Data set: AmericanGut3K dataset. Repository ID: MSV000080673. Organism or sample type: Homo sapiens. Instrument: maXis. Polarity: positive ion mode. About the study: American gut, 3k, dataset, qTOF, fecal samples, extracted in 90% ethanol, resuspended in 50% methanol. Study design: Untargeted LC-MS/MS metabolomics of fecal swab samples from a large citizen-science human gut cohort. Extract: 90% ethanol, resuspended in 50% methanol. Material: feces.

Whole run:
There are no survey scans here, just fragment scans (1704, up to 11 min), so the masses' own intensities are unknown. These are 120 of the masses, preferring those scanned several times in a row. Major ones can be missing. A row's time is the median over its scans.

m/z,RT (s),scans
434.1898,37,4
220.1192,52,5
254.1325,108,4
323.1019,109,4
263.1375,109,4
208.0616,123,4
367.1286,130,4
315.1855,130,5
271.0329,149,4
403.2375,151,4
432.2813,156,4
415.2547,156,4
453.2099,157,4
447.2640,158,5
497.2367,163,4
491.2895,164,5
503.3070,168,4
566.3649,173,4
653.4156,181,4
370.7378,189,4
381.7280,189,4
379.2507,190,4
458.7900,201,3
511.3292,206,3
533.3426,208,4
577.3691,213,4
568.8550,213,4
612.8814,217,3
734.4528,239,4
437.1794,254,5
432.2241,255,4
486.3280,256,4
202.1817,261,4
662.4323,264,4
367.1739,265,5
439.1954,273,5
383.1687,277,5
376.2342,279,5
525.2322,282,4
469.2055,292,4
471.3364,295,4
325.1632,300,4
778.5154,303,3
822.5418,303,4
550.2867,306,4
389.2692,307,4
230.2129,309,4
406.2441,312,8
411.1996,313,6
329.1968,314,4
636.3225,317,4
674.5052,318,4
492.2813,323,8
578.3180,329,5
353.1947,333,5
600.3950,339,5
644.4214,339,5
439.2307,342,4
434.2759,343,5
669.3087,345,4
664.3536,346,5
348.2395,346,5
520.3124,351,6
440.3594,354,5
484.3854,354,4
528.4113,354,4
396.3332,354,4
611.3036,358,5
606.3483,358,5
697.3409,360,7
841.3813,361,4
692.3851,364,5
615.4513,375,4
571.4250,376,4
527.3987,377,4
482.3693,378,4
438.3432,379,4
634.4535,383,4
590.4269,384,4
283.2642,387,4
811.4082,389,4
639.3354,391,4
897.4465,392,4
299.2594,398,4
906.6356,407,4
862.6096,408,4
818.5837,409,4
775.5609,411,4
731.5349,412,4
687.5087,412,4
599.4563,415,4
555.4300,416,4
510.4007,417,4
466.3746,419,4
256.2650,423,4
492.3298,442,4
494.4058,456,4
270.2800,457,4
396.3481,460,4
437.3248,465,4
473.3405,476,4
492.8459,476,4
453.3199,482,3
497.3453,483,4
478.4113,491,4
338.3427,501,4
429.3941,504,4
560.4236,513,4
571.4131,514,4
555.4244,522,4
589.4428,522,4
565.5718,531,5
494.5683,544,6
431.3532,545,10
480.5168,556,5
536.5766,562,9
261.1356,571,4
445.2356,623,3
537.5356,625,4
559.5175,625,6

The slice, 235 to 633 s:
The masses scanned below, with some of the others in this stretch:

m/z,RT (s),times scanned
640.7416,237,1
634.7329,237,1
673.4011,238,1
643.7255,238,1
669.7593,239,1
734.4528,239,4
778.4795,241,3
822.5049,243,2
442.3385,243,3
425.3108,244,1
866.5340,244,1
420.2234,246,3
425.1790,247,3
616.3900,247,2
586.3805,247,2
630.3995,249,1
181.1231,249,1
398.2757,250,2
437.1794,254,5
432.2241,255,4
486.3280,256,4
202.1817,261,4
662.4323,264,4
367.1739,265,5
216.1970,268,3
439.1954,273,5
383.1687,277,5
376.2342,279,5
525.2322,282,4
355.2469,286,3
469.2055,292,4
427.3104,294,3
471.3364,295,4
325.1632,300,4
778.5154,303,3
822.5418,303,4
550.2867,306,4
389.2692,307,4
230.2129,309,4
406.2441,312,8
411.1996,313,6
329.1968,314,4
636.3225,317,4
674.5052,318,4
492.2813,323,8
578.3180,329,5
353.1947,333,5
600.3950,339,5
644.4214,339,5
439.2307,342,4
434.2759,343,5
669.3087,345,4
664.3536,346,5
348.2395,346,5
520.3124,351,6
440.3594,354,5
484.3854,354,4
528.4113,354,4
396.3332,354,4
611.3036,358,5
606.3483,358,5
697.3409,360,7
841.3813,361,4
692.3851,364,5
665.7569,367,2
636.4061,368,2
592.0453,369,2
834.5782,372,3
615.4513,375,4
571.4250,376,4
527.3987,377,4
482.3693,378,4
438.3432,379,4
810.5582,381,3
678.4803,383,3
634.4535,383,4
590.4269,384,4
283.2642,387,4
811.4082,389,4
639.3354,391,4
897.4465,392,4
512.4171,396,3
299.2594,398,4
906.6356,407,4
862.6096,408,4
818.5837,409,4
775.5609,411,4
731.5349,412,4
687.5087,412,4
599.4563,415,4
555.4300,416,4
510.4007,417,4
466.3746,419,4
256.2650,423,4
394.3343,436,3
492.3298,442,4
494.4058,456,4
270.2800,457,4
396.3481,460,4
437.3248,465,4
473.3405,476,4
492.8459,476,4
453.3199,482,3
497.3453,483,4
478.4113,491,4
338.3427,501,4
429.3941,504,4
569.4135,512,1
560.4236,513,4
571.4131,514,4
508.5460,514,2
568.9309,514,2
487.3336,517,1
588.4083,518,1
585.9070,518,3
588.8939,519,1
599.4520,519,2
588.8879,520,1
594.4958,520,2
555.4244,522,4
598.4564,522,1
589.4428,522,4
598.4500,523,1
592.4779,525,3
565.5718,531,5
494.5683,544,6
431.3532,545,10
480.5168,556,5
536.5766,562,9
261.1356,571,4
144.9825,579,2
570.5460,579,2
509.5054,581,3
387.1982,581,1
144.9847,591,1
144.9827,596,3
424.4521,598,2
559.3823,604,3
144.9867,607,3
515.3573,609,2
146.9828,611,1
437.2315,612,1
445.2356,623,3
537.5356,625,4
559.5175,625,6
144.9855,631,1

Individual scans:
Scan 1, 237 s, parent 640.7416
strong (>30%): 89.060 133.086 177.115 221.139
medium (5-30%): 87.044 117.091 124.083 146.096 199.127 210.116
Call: Small ions: 146.096 C10H12N+, 117.091 C6H13O2+, 89.060 C4H9O2+, 87.044 C4H7O2+. Possible markers: 89.060 (polyethylene glycol unit).

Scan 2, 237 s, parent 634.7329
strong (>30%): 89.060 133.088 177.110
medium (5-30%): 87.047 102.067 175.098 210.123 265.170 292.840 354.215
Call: Small ions: 89.060 C4H9O2+. Possible markers: 89.060 (polyethylene glycol unit).

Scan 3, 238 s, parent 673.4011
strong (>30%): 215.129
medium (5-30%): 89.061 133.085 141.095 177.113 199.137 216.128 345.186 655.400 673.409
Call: Ion formula probably C31H61O15+. This scan alone may not settle the call.

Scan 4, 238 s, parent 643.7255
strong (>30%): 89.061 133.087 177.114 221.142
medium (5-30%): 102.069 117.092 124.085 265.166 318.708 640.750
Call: Unknown.

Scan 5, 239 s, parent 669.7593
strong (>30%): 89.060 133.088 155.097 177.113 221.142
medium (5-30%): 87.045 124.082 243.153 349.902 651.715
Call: Small ions: 89.060 C4H9O2+, 87.045 C4H7O2+. Possible markers: 89.060 (polyethylene glycol unit).

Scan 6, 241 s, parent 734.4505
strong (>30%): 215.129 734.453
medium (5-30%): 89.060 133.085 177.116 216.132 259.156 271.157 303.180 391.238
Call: Composition C33H68NO16+; not identified further. This scan alone may not settle the call.
Fragment ions:
m/z 734.453 C33H68NO16+ (precursor)
m/z 303.180 C15H27O6+
m/z 271.157 C17H21NO2+•
m/z 259.156 C16H21NO2+•
m/z 215.129 C11H19O4+
m/z 89.060 C4H9O2+

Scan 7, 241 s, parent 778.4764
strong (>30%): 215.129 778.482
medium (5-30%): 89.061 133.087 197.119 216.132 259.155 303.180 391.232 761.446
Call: Composition C35H72NO17+; not identified further. This scan alone may not settle the call.
Fragment ions:
m/z 778.482 C35H72NO17+ (precursor)
m/z 391.232 C19H35O8+
m/z 303.180 C15H27O6+
m/z 259.155 C13H23O5+
m/z 215.129 C14H17NO+•

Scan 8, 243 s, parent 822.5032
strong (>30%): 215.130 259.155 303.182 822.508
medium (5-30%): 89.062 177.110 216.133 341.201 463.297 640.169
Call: Ion formula probably C37H76NO18+. This scan alone may not settle the call.
Fragment ions:
m/z 822.508 C37H76NO18+ (precursor)
m/z 303.182 C18H25NO3+•
m/z 259.155 C13H23O5+
m/z 215.130 C14H17NO+•

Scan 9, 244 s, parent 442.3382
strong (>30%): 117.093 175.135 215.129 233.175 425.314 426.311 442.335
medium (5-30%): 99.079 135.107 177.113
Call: Ion formula probably C21H48NO8+.

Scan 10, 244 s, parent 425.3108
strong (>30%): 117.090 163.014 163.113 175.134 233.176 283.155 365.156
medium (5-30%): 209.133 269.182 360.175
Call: Tentatively PPG (7), CC(O)COC(C)COC(C)COC(C)COC(C)COC(C)COC(C)CO (C21H44O8, [M+H]+).

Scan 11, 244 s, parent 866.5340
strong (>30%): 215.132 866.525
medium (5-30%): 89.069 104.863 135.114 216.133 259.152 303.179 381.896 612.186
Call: Composition C39H80NO19+; not identified further. This scan alone may not settle the call.

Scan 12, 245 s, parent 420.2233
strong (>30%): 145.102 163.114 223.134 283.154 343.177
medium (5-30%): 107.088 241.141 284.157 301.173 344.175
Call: Ion formula probably C19H34NO9+.

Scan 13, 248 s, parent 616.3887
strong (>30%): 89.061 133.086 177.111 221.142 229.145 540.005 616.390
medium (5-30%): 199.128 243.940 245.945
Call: Ion formula probably C28H58NO13+. This scan alone may not settle the call. Some main peaks are unassigned, so the spectrum may be mixed.

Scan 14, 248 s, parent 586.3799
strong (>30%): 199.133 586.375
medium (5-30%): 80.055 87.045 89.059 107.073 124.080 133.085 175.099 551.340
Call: Likely formula C27H52O12 ([M+NH4]+, ion C27H56NO12+). This scan alone may not settle the call.
Fragment ions:
m/z 586.375 C27H56NO12+ (precursor)
m/z 551.340 C27H51O11+ loss of H2O + NH3
m/z 199.133 C11H19O3+
m/z 175.099 C11H13NO+•
m/z 89.059 C4H9O2+

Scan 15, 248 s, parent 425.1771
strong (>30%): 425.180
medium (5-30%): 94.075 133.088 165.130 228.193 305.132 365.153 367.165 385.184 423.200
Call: Ion formula probably C19H30NaO9+. This ion alone may not settle the call.

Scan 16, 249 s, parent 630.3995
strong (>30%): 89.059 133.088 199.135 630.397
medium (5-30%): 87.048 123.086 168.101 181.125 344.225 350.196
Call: Small ions: 89.059 C4H9O2+. Possible markers: 89.059 (polyethylene glycol unit).

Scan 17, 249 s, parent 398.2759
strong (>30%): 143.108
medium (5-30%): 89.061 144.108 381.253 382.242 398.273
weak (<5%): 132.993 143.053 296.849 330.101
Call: Ion formula probably C18H40NO8+. This scan alone may not settle the call.

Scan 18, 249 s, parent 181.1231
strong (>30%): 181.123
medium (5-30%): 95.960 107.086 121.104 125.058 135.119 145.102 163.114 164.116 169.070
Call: Composition C11H17O2+; not identified further. This scan alone may not settle the call.

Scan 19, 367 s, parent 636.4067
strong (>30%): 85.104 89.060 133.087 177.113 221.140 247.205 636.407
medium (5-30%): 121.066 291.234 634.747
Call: Small ions: 89.060 C4H9O2+. Possible markers: 89.060 (polyethylene glycol unit).

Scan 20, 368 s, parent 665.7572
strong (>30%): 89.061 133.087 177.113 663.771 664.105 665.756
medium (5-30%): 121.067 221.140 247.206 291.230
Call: No confident match or formula.

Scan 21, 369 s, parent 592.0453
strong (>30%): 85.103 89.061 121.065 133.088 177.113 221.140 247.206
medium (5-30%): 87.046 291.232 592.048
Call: Small ions: 121.065 C8H9O+.

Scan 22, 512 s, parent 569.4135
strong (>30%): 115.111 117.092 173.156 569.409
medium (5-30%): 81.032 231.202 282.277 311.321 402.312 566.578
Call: Small ions: 117.092 C6H13O2+.

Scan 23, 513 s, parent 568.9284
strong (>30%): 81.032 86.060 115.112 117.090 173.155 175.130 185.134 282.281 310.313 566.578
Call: Small ions: 115.112 C7H15O+, 86.060 C4H8NO+.

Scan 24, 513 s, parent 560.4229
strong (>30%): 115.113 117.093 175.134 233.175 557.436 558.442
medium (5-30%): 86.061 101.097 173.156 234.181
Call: Unknown.

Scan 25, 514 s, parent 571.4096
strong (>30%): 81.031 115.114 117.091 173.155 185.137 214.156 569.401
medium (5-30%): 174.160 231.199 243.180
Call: Unknown.

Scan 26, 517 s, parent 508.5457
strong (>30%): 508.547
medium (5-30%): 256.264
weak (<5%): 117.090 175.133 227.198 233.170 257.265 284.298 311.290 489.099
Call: Likely formula C34H69NO ([M+H]+, ion C34H70NO+).

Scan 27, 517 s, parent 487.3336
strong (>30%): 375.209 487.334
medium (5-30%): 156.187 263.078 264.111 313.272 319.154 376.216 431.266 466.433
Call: Composition C30H48O3P+; not identified further. This scan alone may not settle the call.

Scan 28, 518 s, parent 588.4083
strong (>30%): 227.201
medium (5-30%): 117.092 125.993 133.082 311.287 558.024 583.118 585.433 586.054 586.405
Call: Ion formula probably C31H58NO9+. This scan alone may not settle the call.

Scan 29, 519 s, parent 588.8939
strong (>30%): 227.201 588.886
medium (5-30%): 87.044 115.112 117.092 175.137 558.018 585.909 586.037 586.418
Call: Small ions: 115.112 C7H15O+, 87.044 C4H7O2+.

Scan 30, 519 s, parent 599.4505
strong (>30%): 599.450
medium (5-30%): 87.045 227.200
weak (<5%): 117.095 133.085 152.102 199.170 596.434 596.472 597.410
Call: Ion formula probably C32H64NaO8+. This scan alone may not settle the call.

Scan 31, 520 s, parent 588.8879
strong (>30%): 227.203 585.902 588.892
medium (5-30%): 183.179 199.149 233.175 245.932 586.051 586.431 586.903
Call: Not annotated.

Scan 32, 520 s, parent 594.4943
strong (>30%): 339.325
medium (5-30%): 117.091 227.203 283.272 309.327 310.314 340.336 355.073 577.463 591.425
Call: Ion formula probably C32H68NO8+. This ion alone may not settle the call. Some main peaks are unassigned, so the spectrum may be mixed.

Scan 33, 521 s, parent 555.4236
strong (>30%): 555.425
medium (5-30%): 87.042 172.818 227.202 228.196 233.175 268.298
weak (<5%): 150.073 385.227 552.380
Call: Composition C30H60NaO7+; not identified further. This scan alone may not settle the call.

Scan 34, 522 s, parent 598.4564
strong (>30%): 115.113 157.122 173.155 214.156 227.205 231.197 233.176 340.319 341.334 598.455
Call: Ion formula probably C30H64NO10+. This scan alone may not settle the call.

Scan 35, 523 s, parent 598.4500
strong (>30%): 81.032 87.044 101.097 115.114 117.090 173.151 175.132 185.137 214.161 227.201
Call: Ion formula probably C30H64NO10+. This scan alone may not settle the call.

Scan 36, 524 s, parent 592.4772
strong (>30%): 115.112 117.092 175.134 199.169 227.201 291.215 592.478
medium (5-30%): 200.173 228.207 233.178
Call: Ion formula probably C32H66NO8+. This scan alone may not settle the call.
Fragment ions:
m/z 592.478 C32H66NO8+ (precursor)
m/z 291.215 C15H31O5+
m/z 233.178 C15H23NO+•
m/z 227.201 C14H27O2+
m/z 199.169 C12H23O2+
m/z 175.134 C12H17N+•
m/z 117.092 C6H13O2+
m/z 115.112 C7H15O+

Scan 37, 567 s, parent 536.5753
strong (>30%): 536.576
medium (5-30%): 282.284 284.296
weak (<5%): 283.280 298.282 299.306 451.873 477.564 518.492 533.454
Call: Ion formula probably C36H74NO+.

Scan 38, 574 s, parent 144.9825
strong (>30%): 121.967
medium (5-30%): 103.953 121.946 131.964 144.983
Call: Likely inorganic or metal-containing ion.

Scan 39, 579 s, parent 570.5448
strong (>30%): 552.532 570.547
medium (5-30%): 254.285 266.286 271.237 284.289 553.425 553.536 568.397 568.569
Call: Ion formula probably C35H72NO4+. This scan alone may not settle the call.

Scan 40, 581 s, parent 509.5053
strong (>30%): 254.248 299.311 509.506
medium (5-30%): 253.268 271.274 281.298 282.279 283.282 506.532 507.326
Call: Ion formula probably C32H65N2O2+. This scan alone may not settle the call.

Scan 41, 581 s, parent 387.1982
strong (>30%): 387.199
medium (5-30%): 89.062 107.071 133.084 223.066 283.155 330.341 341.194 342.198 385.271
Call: Mass differences fit CH2O2 to 341.194. Small ions: 107.071 C4H11O3+.

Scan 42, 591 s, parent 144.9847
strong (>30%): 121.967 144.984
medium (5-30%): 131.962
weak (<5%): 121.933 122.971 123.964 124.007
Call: Likely inorganic or metal-containing ion. This scan alone may not settle the call.

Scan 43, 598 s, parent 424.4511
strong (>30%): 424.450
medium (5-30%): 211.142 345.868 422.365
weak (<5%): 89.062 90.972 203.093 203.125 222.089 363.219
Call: Ion formula probably C28H58NO+. This scan alone may not settle the call.

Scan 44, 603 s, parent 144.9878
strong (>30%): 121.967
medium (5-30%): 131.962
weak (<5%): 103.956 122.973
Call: Likely inorganic or metal-containing ion.

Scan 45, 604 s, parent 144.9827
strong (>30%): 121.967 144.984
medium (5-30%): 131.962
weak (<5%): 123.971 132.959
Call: Composition C5H2N2NaS+; not identified further. Some main peaks are unassigned, so the spectrum may be mixed.

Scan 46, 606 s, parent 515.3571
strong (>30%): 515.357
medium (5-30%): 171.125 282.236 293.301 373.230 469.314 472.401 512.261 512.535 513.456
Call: Ion formula probably C28H51O8+. This scan alone may not settle the call.

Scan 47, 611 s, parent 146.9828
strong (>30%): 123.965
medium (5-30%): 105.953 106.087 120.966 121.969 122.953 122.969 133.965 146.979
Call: Likely inorganic or metal-containing ion.

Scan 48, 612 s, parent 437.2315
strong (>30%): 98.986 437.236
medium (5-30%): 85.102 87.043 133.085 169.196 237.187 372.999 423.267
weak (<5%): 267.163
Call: Small ions: 87.043 C4H7O2+, 85.102 C6H13+.

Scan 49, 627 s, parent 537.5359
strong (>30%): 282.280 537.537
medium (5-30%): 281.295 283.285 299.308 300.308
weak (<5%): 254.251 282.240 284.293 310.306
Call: [M+H]+ of C34H68N2O2; a weak lead is N-[2-(hexadecanoylamino)ethyl]hexadecanamide, CCCCCCCCCCCCCCCC(=O)NCCNC(=O)CCCCCCCCCCCCCCC or something close to it. Class: Fatty Acyls.
Fragment ions:
m/z 537.537 C34H69N2O2+ (precursor)
m/z 282.280 C18H36NO+
m/z 281.295 C18H37N2+

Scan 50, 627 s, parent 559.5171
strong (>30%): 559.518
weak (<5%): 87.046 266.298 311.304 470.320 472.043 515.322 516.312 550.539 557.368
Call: Comes out with scan 49, and together they fit one molecule, C34H68N2O2, as [M+H]+ there and [M+Na]+ here. The ion is then C34H68N2NaO2+.

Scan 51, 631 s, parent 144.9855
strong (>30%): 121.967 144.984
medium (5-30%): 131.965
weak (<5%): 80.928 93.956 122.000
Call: Likely inorganic or metal-containing ion. This scan alone may not settle the call.

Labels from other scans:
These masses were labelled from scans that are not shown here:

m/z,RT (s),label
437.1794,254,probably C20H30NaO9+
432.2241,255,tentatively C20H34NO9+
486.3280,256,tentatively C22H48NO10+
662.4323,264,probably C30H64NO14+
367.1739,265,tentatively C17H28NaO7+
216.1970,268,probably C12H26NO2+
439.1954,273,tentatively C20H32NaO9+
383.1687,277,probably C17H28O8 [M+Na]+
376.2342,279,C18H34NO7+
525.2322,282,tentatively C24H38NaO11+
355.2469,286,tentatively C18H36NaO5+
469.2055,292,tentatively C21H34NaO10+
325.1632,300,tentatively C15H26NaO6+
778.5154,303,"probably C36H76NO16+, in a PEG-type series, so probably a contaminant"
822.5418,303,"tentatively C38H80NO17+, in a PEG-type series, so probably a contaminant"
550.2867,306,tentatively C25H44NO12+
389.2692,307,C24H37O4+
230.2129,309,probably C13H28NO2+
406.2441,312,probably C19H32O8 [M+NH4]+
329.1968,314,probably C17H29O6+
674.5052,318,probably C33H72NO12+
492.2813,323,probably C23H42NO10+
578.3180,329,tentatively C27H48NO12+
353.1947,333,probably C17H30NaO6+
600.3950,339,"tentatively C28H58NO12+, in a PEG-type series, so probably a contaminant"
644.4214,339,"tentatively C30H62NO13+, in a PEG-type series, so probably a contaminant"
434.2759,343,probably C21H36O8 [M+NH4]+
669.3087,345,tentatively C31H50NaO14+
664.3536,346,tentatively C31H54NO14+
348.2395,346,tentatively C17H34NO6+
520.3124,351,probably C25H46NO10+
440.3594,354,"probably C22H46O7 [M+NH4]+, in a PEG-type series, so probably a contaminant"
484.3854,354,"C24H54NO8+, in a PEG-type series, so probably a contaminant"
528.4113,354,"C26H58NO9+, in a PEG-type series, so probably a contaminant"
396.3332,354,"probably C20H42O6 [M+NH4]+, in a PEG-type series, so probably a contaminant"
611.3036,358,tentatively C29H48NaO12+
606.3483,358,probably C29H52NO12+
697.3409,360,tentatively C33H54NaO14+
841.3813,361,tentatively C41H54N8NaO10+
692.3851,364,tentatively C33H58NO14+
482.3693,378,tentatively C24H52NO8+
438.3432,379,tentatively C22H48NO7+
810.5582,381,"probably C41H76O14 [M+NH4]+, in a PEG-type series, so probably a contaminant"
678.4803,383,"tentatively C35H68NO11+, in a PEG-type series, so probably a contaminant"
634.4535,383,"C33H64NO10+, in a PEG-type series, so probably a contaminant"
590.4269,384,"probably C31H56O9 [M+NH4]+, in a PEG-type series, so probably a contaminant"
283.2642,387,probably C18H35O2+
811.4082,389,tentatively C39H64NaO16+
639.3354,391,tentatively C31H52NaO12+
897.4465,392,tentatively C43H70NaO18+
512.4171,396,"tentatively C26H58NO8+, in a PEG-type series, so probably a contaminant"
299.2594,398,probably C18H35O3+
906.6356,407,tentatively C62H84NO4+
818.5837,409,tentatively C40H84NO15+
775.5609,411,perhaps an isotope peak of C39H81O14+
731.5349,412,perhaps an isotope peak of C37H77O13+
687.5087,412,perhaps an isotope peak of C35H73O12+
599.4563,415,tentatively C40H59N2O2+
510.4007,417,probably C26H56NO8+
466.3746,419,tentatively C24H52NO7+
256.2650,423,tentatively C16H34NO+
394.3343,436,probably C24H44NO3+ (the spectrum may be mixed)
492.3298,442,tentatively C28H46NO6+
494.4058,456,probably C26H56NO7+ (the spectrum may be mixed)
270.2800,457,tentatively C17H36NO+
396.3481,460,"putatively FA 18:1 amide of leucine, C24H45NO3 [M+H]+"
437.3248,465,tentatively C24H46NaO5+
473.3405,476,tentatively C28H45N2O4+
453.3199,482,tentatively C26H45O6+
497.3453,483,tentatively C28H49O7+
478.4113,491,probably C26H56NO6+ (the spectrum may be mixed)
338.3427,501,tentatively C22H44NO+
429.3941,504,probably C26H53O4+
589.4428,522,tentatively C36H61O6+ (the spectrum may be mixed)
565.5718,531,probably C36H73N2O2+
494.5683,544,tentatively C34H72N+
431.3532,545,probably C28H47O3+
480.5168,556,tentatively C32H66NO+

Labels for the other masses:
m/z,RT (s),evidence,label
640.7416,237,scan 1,unknown
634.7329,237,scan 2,unknown
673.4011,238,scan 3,tentatively C31H61O15+
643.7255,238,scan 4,unknown
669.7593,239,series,"likely an ethoxylated polymer, one of a series with steps of C2H4O"
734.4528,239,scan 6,"probably C33H68NO16+, in a PEG-type series, so probably a contaminant"
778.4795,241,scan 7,"probably C35H72NO17+, in a PEG-type series, so probably a contaminant"
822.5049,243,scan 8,"tentatively C37H76NO18+, in a PEG-type series, so probably a contaminant"
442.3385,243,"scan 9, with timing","probably [M+NH4]+ of the molecule that gives 425.3108 (tentatively PPG (7)), usually a lab contaminant"
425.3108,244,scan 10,"tentatively PPG (7), C21H44O8 [M+H]+, usually a lab contaminant"
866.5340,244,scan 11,"probably C39H80NO19+, in a PEG-type series, so probably a contaminant"
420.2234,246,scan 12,tentatively C19H34NO9+
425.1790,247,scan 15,tentatively C19H30NaO9+
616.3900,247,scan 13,tentatively C28H58NO13+ (the spectrum may be mixed)
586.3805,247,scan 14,probably C27H52O12 [M+NH4]+
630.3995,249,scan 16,unknown
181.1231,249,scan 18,probably C11H17O2+
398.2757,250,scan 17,tentatively C18H40NO8+
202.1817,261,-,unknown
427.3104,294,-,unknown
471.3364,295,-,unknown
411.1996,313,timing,probably [M+Na]+ of the molecule that gives 406.2441 (C19H32O8)
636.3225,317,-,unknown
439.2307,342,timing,probably [M+Na]+ of the molecule that gives 434.2759 (C21H36O8)
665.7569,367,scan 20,unknown
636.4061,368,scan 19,unknown
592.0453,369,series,"likely an ethoxylated polymer, one of a series with steps of C2H4O"
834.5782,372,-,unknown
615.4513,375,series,"likely an ethoxylated polymer, one of a series with steps of C2H4O"
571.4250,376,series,"likely an ethoxylated polymer, one of a series with steps of C2H4O"
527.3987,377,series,"likely an ethoxylated polymer, one of a series with steps of C2H4O"
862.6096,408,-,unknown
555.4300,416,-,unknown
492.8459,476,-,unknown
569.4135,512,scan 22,unknown
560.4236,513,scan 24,unknown
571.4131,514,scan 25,unknown
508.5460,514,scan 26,probably C34H69NO [M+H]+
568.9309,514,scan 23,unknown
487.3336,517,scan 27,probably C30H48O3P+
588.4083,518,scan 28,tentatively C31H58NO9+
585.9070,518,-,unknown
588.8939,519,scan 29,unknown
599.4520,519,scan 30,tentatively C32H64NaO8+
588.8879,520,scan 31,unknown
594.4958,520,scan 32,tentatively C32H68NO8+ (the spectrum may be mixed)
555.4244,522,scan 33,probably C30H60NaO7+
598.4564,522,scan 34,tentatively C30H64NO10+
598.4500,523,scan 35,tentatively C30H64NO10+
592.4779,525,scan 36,tentatively C32H66NO8+
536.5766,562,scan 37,tentatively C36H74NO+
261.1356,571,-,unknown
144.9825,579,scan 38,probably an inorganic or metal-containing ion
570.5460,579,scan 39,tentatively C35H72NO4+
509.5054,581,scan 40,tentatively C32H65N2O2+
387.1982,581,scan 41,unknown
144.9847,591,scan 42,probably an inorganic or metal-containing ion
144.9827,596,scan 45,probably C5H2N2NaS+ (the spectrum may be mixed)
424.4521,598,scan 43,tentatively C28H58NO+
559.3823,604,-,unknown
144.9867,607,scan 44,probably an inorganic or metal-containing ion
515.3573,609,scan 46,tentatively C28H51O8+
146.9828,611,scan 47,probably an inorganic or metal-containing ion
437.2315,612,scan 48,unknown
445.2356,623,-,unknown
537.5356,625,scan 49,"tentatively N-[2-(hexadecanoylamino)ethyl]hexadecanamide or an isomer, C34H68N2O2 [M+H]+, usually a lab contaminant"
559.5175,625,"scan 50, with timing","probably [M+Na]+ of the molecule that gives 537.5356 (tentatively N-[2-(hexadecanoylamino)ethyl]hexadecanamide or an isomer), usually a lab contaminant"
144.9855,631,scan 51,probably an inorganic or metal-containing ion

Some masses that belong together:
- At 244 s, 2 masses probably come from one molecule, tentatively PPG (7) (C21H44O8), usually a lab contaminant: 425.3108 [M+H]+ and 442.3385 [M+NH4]+.
- At 312 s, 2 masses probably come from one molecule, C19H32O8: 406.2441 [M+NH4]+ and 411.1996 [M+Na]+.
- At 343 s, 2 masses probably come from one molecule, C21H36O8: 434.2759 [M+NH4]+ and 439.2307 [M+Na]+.
- At 625 s, 2 masses probably come from one molecule, tentatively N-[2-(hexadecanoylamino)ethyl]hexadecanamide or an isomer (C34H68N2O2), usually a lab contaminant: 537.5356 [M+H]+ and 559.5175 [M+Na]+.